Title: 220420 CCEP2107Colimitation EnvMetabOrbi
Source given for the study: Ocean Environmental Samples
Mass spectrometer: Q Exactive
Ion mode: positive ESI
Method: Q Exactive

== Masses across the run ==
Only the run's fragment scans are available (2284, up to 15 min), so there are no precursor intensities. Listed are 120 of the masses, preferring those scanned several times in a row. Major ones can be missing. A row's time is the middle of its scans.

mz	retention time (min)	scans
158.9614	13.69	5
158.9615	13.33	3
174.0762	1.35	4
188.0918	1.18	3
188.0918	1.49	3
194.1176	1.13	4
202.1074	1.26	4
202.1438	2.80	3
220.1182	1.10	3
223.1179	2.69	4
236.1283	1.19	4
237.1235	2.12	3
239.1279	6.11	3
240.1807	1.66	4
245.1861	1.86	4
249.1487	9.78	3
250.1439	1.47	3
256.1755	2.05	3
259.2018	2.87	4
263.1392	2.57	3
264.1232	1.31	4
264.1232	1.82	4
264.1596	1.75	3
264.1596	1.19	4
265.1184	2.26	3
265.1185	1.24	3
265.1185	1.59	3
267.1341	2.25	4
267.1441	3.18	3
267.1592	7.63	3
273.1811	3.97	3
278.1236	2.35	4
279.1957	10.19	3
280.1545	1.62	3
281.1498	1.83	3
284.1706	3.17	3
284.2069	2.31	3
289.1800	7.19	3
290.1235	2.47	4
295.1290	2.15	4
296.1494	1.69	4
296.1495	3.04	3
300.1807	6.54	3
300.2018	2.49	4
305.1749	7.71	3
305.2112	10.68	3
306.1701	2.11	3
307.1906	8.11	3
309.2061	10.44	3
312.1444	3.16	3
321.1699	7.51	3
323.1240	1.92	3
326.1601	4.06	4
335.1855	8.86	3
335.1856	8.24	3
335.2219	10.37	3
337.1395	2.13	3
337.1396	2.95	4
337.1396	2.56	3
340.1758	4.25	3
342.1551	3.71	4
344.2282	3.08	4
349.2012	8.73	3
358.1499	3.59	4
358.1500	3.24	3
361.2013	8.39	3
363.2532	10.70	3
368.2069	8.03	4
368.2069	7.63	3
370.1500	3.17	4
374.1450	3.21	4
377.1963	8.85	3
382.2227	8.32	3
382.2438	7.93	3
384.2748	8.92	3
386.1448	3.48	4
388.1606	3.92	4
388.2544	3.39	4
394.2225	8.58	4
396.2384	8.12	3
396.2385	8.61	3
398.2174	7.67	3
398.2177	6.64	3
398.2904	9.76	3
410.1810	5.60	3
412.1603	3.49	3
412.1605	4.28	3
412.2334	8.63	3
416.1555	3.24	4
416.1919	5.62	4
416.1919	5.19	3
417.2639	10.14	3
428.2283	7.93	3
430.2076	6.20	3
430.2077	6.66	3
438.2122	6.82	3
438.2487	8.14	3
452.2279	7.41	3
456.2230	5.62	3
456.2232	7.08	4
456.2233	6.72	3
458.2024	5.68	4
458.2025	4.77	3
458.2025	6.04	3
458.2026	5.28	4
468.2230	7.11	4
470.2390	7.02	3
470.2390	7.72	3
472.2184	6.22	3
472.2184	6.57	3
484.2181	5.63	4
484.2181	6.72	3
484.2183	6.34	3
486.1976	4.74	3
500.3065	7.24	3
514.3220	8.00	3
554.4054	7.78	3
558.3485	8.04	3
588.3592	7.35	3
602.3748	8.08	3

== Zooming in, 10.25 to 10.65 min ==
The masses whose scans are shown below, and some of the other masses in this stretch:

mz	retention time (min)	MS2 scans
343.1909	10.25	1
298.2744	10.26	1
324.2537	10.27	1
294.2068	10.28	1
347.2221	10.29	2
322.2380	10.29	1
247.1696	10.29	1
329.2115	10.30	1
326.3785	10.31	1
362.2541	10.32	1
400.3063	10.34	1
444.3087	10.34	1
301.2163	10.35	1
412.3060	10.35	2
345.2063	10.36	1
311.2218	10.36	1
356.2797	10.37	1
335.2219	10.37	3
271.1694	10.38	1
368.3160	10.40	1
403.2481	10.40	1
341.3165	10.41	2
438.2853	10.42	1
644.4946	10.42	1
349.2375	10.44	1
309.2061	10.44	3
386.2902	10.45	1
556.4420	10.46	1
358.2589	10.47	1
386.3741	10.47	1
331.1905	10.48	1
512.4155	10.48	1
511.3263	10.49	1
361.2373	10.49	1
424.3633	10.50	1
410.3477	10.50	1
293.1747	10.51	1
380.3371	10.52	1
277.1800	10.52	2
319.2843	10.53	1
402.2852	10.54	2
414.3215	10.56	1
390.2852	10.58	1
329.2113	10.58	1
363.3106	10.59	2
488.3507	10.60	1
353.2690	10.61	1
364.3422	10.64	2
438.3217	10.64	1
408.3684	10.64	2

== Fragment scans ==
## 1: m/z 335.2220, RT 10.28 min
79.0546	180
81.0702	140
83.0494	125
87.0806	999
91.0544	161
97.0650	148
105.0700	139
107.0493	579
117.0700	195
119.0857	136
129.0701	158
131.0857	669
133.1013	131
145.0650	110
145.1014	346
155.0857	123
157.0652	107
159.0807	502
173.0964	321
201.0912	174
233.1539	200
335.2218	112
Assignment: Composition C20H31O4+; not identified further. Estimated probability 1.00.
Peak formulas, by exact mass: 79.0546 C6H7+; 81.0702 C6H9+; 83.0494 C5H7O+; 87.0806 C5H11O+; 91.0544 C7H7+; 97.0650 C6H9O+; 105.0700 C8H9+; 107.0493 C7H7O+; 117.0700 C9H9+; 119.0857 C9H11+; 129.0701 C10H9+; 131.0857 C10H11+; 133.1013 C10H13+; 145.0650 C10H9O+; 145.1014 C11H13+; 155.0857 C12H11+; 157.0652 C11H9O+; 159.0807 C11H11O+; 173.0964 C12H13O+; 233.1539 C15H21O2+; 335.2218 C20H31O4+ (precursor)

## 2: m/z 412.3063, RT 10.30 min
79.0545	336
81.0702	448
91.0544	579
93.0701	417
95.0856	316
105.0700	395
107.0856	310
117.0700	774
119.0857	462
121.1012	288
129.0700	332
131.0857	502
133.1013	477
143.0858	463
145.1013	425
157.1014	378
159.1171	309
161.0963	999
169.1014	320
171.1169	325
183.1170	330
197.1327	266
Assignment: Composition C23H42NO5+; not identified further. Estimated probability 0.97.
Peak formulas, by exact mass: 79.0545 C6H7+; 81.0702 C6H9+; 91.0544 C7H7+; 93.0701 C7H9+; 95.0856 C7H11+; 105.0700 C8H9+; 107.0856 C8H11+; 117.0700 C9H9+; 119.0857 C9H11+; 121.1012 C9H13+; 129.0700 C10H9+; 131.0857 C10H11+; 133.1013 C10H13+; 143.0858 C11H11+; 145.1013 C11H13+; 157.1014 C12H13+; 159.1171 C12H15+; 161.0963 C11H13O+; 169.1014 C13H13+; 171.1169 C13H15+; 183.1170 C14H15+; 197.1327 C15H17+

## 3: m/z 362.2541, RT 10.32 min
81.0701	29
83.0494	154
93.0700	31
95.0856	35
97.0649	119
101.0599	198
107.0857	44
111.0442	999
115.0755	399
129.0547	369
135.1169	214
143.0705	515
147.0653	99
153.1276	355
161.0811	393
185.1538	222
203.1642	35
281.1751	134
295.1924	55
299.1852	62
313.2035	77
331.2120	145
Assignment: C18H36NO6+; most likely C18H32O6 as [M+NH4]+. No structure assigned. Estimated probability 1.00. Class: Fatty Acyls.
Peak formulas, by exact mass: 83.0494 C5H7O+; 97.0649 C6H9O+; 101.0599 C5H9O2+; 107.0857 C8H11+; 111.0442 C6H7O2+; 115.0755 C6H11O2+; 129.0547 C6H9O3+; 135.1169 C10H15+; 143.0705 C7H11O3+; 147.0653 C6H11O4+; 153.1276 C10H17O+; 161.0811 C7H13O4+; 185.1538 C11H21O2+; 281.1751 C16H25O4+; 299.1852 C16H27O5+; 331.2120 C17H31O6+ loss of CH5N

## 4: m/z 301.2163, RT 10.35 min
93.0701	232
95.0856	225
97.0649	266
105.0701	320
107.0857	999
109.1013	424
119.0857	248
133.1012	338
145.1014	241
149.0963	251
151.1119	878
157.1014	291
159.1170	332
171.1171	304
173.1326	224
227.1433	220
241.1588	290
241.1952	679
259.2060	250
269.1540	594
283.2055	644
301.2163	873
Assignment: Composition C20H29O2+; not identified further. Estimated probability 1.00.
Peak formulas, by exact mass: 93.0701 C7H9+; 95.0856 C7H11+; 97.0649 C6H9O+; 105.0701 C8H9+; 107.0857 C8H11+; 109.1013 C8H13+; 119.0857 C9H11+; 133.1012 C10H13+; 145.1014 C11H13+; 149.0963 C10H13O+; 151.1119 C10H15O+; 157.1014 C12H13+; 159.1170 C12H15+; 171.1171 C13H15+; 173.1326 C13H17+; 227.1433 C16H19O+ loss of C4H10O; 241.1588 C17H21O+ loss of C3H8O; 241.1952 C18H25+ loss of C2H4O2; 259.2060 C18H27O+ loss of C2H2O; 283.2055 C20H27O+ loss of H2O; 301.2163 C20H29O2+ (precursor)

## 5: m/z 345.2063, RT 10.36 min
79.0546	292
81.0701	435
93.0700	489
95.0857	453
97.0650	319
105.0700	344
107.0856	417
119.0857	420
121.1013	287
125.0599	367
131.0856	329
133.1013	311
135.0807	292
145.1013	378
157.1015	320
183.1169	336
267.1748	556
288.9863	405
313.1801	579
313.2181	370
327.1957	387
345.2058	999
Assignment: Composition C21H29O4+; not identified further. Estimated probability 1.00.
Peak formulas, by exact mass: 79.0546 C6H7+; 81.0701 C6H9+; 93.0700 C7H9+; 95.0857 C7H11+; 97.0650 C6H9O+; 105.0700 C8H9+; 107.0856 C8H11+; 119.0857 C9H11+; 121.1013 C9H13+; 125.0599 C7H9O2+; 131.0856 C10H11+; 133.1013 C10H13+; 135.0807 C9H11O+; 145.1013 C11H13+; 157.1015 C12H13+; 183.1169 C14H15+; 267.1748 C19H23O+ loss of C2H6O3; 313.1801 C20H25O3+ loss of CH4O; 327.1957 C21H27O3+ loss of H2O; 345.2058 C21H29O4+ (precursor)

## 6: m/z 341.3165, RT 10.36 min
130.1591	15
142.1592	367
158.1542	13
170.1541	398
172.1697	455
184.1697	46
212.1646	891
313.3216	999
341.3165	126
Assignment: C20H41N2O2+; most likely C20H40N2O2 as [M+H]+. No structure assigned. Estimated probability 0.99.
Peak formulas, by exact mass: 142.1592 C9H20N+; 170.1541 C10H20NO+; 172.1697 C10H22NO+; 184.1697 C11H22NO+; 212.1646 C12H22NO2+; 313.3216 C19H41N2O+ loss of CO; 341.3165 C20H41N2O2+ (precursor)

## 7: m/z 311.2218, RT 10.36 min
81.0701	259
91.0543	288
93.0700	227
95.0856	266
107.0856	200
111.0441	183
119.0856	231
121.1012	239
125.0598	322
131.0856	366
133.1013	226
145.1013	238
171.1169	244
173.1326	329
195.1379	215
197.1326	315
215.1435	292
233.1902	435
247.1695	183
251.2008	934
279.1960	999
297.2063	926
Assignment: Composition C18H31O4+; not identified further. Estimated probability 1.00.
Peak formulas, by exact mass: 81.0701 C6H9+; 91.0543 C7H7+; 93.0700 C7H9+; 95.0856 C7H11+; 107.0856 C8H11+; 111.0441 C6H7O2+; 119.0856 C9H11+; 121.1012 C9H13+; 125.0598 C7H9O2+; 131.0856 C10H11+; 133.1013 C10H13+; 145.1013 C11H13+; 171.1169 C13H15+; 195.1379 C12H19O2+; 197.1326 C15H17+; 215.1435 C15H19O+; 233.1902 C16H25O+ loss of C2H6O3; 247.1695 C16H23O2+; 251.2008 C16H27O2+ loss of C2H4O2; 279.1960 C17H27O3+ loss of CH4O; 297.2063 C17H29O4+ loss of CH2

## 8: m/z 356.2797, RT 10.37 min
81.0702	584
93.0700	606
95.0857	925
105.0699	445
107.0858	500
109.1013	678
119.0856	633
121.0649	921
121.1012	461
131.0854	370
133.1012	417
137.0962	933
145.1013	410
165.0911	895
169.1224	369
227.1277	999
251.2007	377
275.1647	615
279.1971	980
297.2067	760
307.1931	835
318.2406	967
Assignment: C20H38NO4+; most likely C20H34O4 as [M+NH4]+. No structure assigned. Estimated probability 0.98.
Peak formulas, by exact mass: 81.0702 C6H9+; 93.0700 C7H9+; 95.0857 C7H11+; 105.0699 C8H9+; 107.0858 C8H11+; 109.1013 C8H13+; 119.0856 C9H11+; 121.0649 C8H9O+; 121.1012 C9H13+; 131.0854 C10H11+; 133.1012 C10H13+; 137.0962 C9H13O+; 145.1013 C11H13+; 165.0911 C10H13O2+; 169.1224 C10H17O2+; 227.1277 C12H19O4+; 251.2007 C16H27O2+; 297.2067 C17H29O4+ loss of C3H9N

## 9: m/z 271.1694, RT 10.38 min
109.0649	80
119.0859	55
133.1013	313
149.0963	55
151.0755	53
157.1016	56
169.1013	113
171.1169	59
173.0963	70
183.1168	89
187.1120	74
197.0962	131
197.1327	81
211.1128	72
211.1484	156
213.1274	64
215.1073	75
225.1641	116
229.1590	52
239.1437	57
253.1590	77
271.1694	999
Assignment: Composition C18H23O2+; not identified further. Estimated probability 1.00.
Peak formulas, by exact mass: 109.0649 C7H9O+; 119.0859 C9H11+; 133.1013 C10H13+; 149.0963 C10H13O+; 151.0755 C9H11O2+; 157.1016 C12H13+; 169.1013 C13H13+; 171.1169 C13H15+; 173.0963 C12H13O+ loss of C6H10O; 183.1168 C14H15+ loss of C4H8O2; 187.1120 C13H15O+ loss of C5H8O; 197.0962 C14H13O+ loss of C4H10O; 197.1327 C15H17+ loss of C3H6O2; 211.1128 C15H15O+ loss of C3H8O; 211.1484 C16H19+ loss of C2H4O2; 213.1274 C15H17O+ loss of C3H6O; 215.1073 C14H15O2+ loss of C4H8; 225.1641 C17H21+ loss of CH2O2; 229.1590 C16H21O+ loss of C2H2O; 239.1437 C17H19O+ loss of CH4O; 253.1590 C18H21O+ loss of H2O; 271.1694 C18H23O2+ (precursor)

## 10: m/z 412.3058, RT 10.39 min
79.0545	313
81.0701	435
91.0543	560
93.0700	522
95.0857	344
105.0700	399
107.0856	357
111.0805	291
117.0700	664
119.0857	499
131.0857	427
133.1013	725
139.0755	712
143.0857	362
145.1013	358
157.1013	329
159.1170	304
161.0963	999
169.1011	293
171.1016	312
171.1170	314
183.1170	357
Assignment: Composition C23H42NO5+; not identified further. Estimated probability 0.97.
Peak formulas, by exact mass: 79.0545 C6H7+; 81.0701 C6H9+; 91.0543 C7H7+; 93.0700 C7H9+; 95.0857 C7H11+; 105.0700 C8H9+; 107.0856 C8H11+; 111.0805 C7H11O+; 117.0700 C9H9+; 119.0857 C9H11+; 131.0857 C10H11+; 133.1013 C10H13+; 139.0755 C8H11O2+; 143.0857 C11H11+; 145.1013 C11H13+; 157.1013 C12H13+; 159.1170 C12H15+; 161.0963 C11H13O+; 169.1011 C13H13+; 171.1016 C9H15O3+; 171.1170 C13H15+; 183.1170 C14H15+

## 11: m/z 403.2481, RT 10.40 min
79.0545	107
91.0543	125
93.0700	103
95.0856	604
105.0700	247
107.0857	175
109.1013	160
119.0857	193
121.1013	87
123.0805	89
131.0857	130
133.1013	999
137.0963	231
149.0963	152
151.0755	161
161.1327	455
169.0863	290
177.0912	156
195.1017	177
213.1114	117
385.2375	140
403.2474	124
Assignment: Composition C24H35O5+; not identified further. Estimated probability 1.00.
Peak formulas, by exact mass: 79.0545 C6H7+; 91.0543 C7H7+; 93.0700 C7H9+; 95.0856 C7H11+; 105.0700 C8H9+; 107.0857 C8H11+; 109.1013 C8H13+; 119.0857 C9H11+; 121.1013 C9H13+; 123.0805 C8H11O+; 131.0857 C10H11+; 133.1013 C10H13+; 137.0963 C9H13O+; 149.0963 C10H13O+; 151.0755 C9H11O2+; 161.1327 C12H17+; 169.0863 C9H13O3+; 177.0912 C11H13O2+; 195.1017 C11H15O3+; 213.1114 C11H17O4+; 385.2375 C24H33O4+ loss of H2O; 403.2474 C24H35O5+ (precursor)

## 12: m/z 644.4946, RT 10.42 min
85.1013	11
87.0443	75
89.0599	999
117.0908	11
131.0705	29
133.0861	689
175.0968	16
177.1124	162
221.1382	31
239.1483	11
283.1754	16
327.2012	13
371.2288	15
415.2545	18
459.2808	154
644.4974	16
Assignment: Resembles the [M+NH4]+ spectrum of Polidocanol (CCCCCCCCCCCCOCCOCCOCCOCCOCCOCCOCCOCCOCCO, m/z 600.4681); the precursor differs by +C2H4O. Likely C32H66O11, observed as [M+NH4]+. The formula is firmer than the structure.
Peak formulas, by exact mass: 85.1013 C6H13+; 87.0443 C4H7O2+; 89.0599 C4H9O2+; 117.0908 C6H13O2+; 131.0705 C6H11O3+; 133.0861 C6H13O3+; 175.0968 C8H15O4+; 177.1124 C8H17O4+; 221.1382 C10H21O5+; 239.1483 C10H23O6+; 283.1754 C12H27O7+; 327.2012 C14H31O8+; 371.2288 C16H35O9+; 415.2545 C18H39O10+; 459.2808 C20H43O11+; 644.4974 C32H70NO11+ (precursor)

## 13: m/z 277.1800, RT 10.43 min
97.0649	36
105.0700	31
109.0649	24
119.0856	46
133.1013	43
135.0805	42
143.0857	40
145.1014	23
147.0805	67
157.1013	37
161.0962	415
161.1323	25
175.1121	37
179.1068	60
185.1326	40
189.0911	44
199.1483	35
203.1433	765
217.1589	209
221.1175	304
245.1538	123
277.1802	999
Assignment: Composition C17H25O3+; not identified further. Estimated probability 1.00.
Peak formulas, by exact mass: 97.0649 C6H9O+; 105.0700 C8H9+; 119.0856 C9H11+; 133.1013 C10H13+; 135.0805 C9H11O+; 143.0857 C11H11+; 147.0805 C10H11O+; 157.1013 C12H13+; 161.0962 C11H13O+; 175.1121 C12H15O+; 179.1068 C11H15O2+ loss of C6H10O; 185.1326 C14H17+ loss of C3H8O3; 189.0911 C12H13O2+ loss of C5H12O; 199.1483 C15H19+ loss of C2H6O3; 203.1433 C14H19O+ loss of C3H6O2; 217.1589 C15H21O+ loss of C2H4O2; 221.1175 C13H17O3+ loss of C4H8; 245.1538 C16H21O2+ loss of CH4O; 277.1802 C17H25O3+ (precursor)

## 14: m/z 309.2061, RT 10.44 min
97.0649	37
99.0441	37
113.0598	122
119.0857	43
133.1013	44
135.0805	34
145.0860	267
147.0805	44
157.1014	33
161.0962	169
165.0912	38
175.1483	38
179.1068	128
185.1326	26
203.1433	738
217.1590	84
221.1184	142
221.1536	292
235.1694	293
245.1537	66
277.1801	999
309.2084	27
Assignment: Composition C18H29O4+; not identified further. Estimated probability 0.97.
Peak formulas, by exact mass: 113.0598 C6H9O2+; 119.0857 C9H11+; 133.1013 C10H13+; 145.0860 C7H13O3+; 147.0805 C10H11O+; 161.0962 C11H13O+; 179.1068 C11H15O2+; 203.1433 C14H19O+; 217.1590 C15H21O+ loss of C3H8O3; 221.1184 C13H17O3+ loss of C5H12O; 221.1536 C14H21O2+ loss of C4H8O2; 235.1694 C15H23O2+ loss of C3H6O2; 245.1537 C16H21O2+; 277.1801 C17H25O3+ loss of CH4O; 309.2084 C18H29O4+ (precursor)

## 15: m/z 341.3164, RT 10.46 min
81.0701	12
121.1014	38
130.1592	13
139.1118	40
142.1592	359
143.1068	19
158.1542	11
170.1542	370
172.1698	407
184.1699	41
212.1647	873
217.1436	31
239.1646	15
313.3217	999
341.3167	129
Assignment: C20H41N2O2+; most likely C20H40N2O2 as [M+H]+. No structure assigned. Estimated probability 0.99.
Peak formulas, by exact mass: 139.1118 C9H15O+; 142.1592 C9H20N+; 170.1542 C10H20NO+; 172.1698 C10H22NO+; 184.1699 C11H22NO+; 212.1647 C12H22NO2+; 313.3217 C19H41N2O+ loss of CO; 341.3167 C20H41N2O2+ (precursor)

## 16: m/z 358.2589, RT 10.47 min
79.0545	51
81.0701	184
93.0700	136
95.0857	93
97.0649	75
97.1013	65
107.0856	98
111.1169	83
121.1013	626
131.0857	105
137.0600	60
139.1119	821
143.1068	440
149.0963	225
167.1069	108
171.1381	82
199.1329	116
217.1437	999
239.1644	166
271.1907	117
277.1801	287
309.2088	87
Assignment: Composition C19H36NO5+; not identified further. Estimated probability 0.91.
Peak formulas, by exact mass: 79.0545 C6H7+; 81.0701 C6H9+; 93.0700 C7H9+; 95.0857 C7H11+; 97.0649 C6H9O+; 97.1013 C7H13+; 107.0856 C8H11+; 111.1169 C8H15+; 121.1013 C9H13+; 131.0857 C10H11+; 137.0600 C8H9O2+; 139.1119 C9H15O+; 143.1068 C8H15O2+; 149.0963 C10H13O+; 167.1069 C10H15O2+; 171.1381 C10H19O2+; 199.1329 C11H19O3+; 217.1437 C11H21O4+; 239.1644 C14H23O3+; 271.1907 C15H27O4+ loss of C4H9NO; 277.1801 C17H25O3+

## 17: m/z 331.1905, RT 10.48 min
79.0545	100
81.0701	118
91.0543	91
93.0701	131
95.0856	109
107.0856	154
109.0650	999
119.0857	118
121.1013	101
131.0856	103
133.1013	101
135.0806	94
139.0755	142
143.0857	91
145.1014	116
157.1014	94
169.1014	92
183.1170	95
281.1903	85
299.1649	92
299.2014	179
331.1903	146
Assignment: Composition C20H27O4+; not identified further. Estimated probability 1.00.
Peak formulas, by exact mass: 79.0545 C6H7+; 81.0701 C6H9+; 91.0543 C7H7+; 93.0701 C7H9+; 95.0856 C7H11+; 107.0856 C8H11+; 109.0650 C7H9O+; 119.0857 C9H11+; 121.1013 C9H13+; 131.0856 C10H11+; 133.1013 C10H13+; 135.0806 C9H11O+; 139.0755 C8H11O2+; 143.0857 C11H11+; 145.1014 C11H13+; 157.1014 C12H13+; 169.1014 C13H13+; 183.1170 C14H15+; 299.1649 C19H23O3+ loss of CH4O; 331.1903 C20H27O4+ (precursor)

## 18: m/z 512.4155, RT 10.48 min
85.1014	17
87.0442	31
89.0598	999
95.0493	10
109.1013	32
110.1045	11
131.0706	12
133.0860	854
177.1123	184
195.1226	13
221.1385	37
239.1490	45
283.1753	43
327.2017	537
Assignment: C26H58NO8+; most likely C26H54O8 as [M+NH4]+. No structure assigned. Estimated probability 0.96. Class: Organooxygen compounds.
Peak formulas, by exact mass: 89.0598 C4H9O2+; 133.0860 C6H13O3+; 177.1123 C8H17O4+; 239.1490 C10H23O6+; 283.1753 C12H27O7+; 327.2017 C14H31O8+

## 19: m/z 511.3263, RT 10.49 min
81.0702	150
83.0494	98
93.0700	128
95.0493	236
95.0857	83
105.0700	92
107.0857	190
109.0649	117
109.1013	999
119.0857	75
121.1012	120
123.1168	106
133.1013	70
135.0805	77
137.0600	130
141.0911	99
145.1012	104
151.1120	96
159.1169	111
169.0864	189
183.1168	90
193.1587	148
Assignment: C28H47O8+; most likely C28H46O8 as [M+H]+. No structure assigned. Estimated probability 0.93.
Peak formulas, by exact mass: 81.0702 C6H9+; 83.0494 C5H7O+; 93.0700 C7H9+; 95.0493 C6H7O+; 95.0857 C7H11+; 105.0700 C8H9+; 107.0857 C8H11+; 109.0649 C7H9O+; 109.1013 C8H13+; 119.0857 C9H11+; 121.1012 C9H13+; 123.1168 C9H15+; 133.1013 C10H13+; 135.0805 C9H11O+; 137.0600 C8H9O2+; 141.0911 C8H13O2+; 145.1012 C11H13+; 151.1120 C10H15O+; 159.1169 C12H15+; 169.0864 C9H13O3+; 183.1168 C14H15+; 193.1587 C13H21O+

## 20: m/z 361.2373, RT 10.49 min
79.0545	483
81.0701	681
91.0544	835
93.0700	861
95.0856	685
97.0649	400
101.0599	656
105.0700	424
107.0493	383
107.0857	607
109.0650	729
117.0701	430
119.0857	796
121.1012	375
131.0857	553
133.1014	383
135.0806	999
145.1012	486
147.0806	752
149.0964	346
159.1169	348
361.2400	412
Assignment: C22H33O4+; most likely C22H32O4 as [M+H]+. No structure assigned. Estimated probability 0.86.
Peak formulas, by exact mass: 79.0545 C6H7+; 81.0701 C6H9+; 91.0544 C7H7+; 93.0700 C7H9+; 95.0856 C7H11+; 97.0649 C6H9O+; 101.0599 C5H9O2+; 105.0700 C8H9+; 107.0493 C7H7O+; 107.0857 C8H11+; 109.0650 C7H9O+; 117.0701 C9H9+; 119.0857 C9H11+; 121.1012 C9H13+; 131.0857 C10H11+; 133.1014 C10H13+; 135.0806 C9H11O+; 145.1012 C11H13+; 147.0806 C10H11O+; 149.0964 C10H13O+; 159.1169 C12H15+; 361.2400 C22H33O4+ (precursor)

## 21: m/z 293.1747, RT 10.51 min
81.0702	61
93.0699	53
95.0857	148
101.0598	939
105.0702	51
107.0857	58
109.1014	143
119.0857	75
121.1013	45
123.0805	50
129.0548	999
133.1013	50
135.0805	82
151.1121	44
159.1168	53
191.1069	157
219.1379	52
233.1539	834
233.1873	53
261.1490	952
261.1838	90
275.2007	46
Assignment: C17H25O4+; most likely C17H24O4 as [M+H]+. No structure assigned. Estimated probability 0.98.
Peak formulas, by exact mass: 81.0702 C6H9+; 93.0699 C7H9+; 95.0857 C7H11+; 101.0598 C5H9O2+; 105.0702 C8H9+; 107.0857 C8H11+; 109.1014 C8H13+; 119.0857 C9H11+; 121.1013 C9H13+; 123.0805 C8H11O+; 129.0548 C6H9O3+; 133.1013 C10H13+; 135.0805 C9H11O+; 151.1121 C10H15O+; 159.1168 C12H15+; 191.1069 C12H15O2+; 219.1379 C14H19O2+ loss of C3H6O2; 233.1539 C15H21O2+ loss of C2H4O2; 261.1490 C16H21O3+ loss of CH4O
Ranked candidates for C17H24O4 [M+H]+: COC(=O)CCCC(=O)c1cc(C(C)C)c(OC)cc1C: 11%; methyl 5-(4-ethoxy-2,3,6-trimethylphenyl)-5-oxopentanoate, CCOc1cc(C)c(C(=O)CCCC(=O)OC)c(C)c1C: 6%; not listed: 83%

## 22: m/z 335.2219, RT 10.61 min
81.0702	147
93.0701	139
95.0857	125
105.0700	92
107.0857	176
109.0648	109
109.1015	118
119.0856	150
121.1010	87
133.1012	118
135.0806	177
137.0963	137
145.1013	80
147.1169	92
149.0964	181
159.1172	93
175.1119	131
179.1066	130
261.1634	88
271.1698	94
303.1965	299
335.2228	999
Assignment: Composition C20H31O4+; not identified further. Estimated probability 1.00.
Peak formulas, by exact mass: 81.0702 C6H9+; 93.0701 C7H9+; 95.0857 C7H11+; 105.0700 C8H9+; 107.0857 C8H11+; 109.0648 C7H9O+; 109.1015 C8H13+; 119.0856 C9H11+; 121.1010 C9H13+; 133.1012 C10H13+; 135.0806 C9H11O+; 137.0963 C9H13O+; 145.1013 C11H13+; 147.1169 C11H15+; 149.0964 C10H13O+; 159.1172 C12H15+; 175.1119 C12H15O+; 179.1066 C11H15O2+; 271.1698 C18H23O2+; 303.1965 C19H27O3+ loss of CH4O; 335.2228 C20H31O4+ (precursor)

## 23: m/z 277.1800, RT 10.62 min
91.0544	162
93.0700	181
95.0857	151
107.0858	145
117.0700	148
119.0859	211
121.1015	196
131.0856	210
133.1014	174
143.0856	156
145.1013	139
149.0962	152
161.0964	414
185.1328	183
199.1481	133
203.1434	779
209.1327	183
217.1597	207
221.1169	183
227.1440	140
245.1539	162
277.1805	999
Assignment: Composition C17H25O3+; not identified further. Estimated probability 1.00.
Peak formulas, by exact mass: 91.0544 C7H7+; 93.0700 C7H9+; 95.0857 C7H11+; 107.0858 C8H11+; 117.0700 C9H9+; 119.0859 C9H11+; 121.1015 C9H13+; 131.0856 C10H11+; 133.1014 C10H13+; 143.0856 C11H11+; 145.1013 C11H13+; 149.0962 C10H13O+; 161.0964 C11H13O+; 185.1328 C14H17+ loss of C3H8O3; 199.1481 C15H19+ loss of C2H6O3; 203.1434 C14H19O+ loss of C3H6O2; 209.1327 C16H17+; 217.1597 C15H21O+ loss of C2H4O2; 221.1169 C13H17O3+ loss of C4H8; 227.1440 C16H19O+; 245.1539 C16H21O2+ loss of CH4O; 277.1805 C17H25O3+ (precursor)

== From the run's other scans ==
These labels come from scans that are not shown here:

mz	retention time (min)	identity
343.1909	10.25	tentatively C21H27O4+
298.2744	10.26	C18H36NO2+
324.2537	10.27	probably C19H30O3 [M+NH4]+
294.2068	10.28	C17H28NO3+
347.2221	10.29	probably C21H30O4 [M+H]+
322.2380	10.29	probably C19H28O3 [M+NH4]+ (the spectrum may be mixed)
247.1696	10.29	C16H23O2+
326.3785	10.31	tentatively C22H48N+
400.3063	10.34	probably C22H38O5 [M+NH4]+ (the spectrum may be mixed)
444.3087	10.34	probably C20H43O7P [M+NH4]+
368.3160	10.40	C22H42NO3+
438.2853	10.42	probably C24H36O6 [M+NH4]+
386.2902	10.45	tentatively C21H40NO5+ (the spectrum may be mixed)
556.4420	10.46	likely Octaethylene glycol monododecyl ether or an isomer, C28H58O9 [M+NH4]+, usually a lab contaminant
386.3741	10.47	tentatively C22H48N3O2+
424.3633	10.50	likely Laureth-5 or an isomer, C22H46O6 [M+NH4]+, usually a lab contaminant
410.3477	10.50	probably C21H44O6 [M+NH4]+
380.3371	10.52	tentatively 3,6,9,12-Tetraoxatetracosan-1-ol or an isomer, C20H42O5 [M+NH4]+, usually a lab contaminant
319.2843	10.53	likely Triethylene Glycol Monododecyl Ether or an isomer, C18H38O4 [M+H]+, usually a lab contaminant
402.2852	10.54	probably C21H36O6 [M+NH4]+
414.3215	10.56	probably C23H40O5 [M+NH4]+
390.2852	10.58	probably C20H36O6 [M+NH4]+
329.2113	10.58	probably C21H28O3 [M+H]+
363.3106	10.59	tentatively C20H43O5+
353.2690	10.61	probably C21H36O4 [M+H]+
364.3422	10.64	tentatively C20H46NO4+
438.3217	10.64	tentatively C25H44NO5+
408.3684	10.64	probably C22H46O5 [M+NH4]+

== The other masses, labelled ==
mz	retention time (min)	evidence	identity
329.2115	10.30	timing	probably [M+H-H2O]+ of the molecule that gives 347.2221 (C21H30O4)
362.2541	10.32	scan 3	probably C18H32O6 [M+NH4]+
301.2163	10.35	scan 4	C20H29O2+
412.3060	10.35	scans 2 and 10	C23H42NO5+
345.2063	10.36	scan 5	C21H29O4+
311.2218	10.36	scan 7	C18H31O4+
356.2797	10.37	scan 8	probably C20H34O4 [M+NH4]+
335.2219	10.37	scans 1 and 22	C20H31O4+
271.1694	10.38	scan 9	C18H23O2+
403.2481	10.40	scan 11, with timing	probably [M+H-H2O]+ of the molecule that gives 438.2853 (C24H36O6)
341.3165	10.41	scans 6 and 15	probably C20H40N2O2 [M+H]+
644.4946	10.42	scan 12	probably C32H66O11 [M+NH4]+, in a PEG-type series, so probably a contaminant
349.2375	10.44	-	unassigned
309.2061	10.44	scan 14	C18H29O4+
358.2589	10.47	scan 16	C19H36NO5+
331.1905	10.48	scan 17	C20H27O4+
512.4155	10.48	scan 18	probably C26H54O8 [M+NH4]+, in a PEG-type series, so probably a contaminant
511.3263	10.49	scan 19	probably C28H46O8 [M+H]+
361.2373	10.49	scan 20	probably C22H32O4 [M+H]+
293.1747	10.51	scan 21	probably C17H24O4 [M+H]+
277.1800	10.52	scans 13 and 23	C17H25O3+
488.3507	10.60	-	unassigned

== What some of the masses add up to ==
- At 10.29 min, 2 masses probably come from one molecule, C21H30O4: 347.2221 [M+H]+ and 329.2115 [M+H-H2O]+.
- At 10.42 min, 2 masses probably come from one molecule, C24H36O6: 438.2853 [M+NH4]+ and 403.2481 [M+H-H2O]+.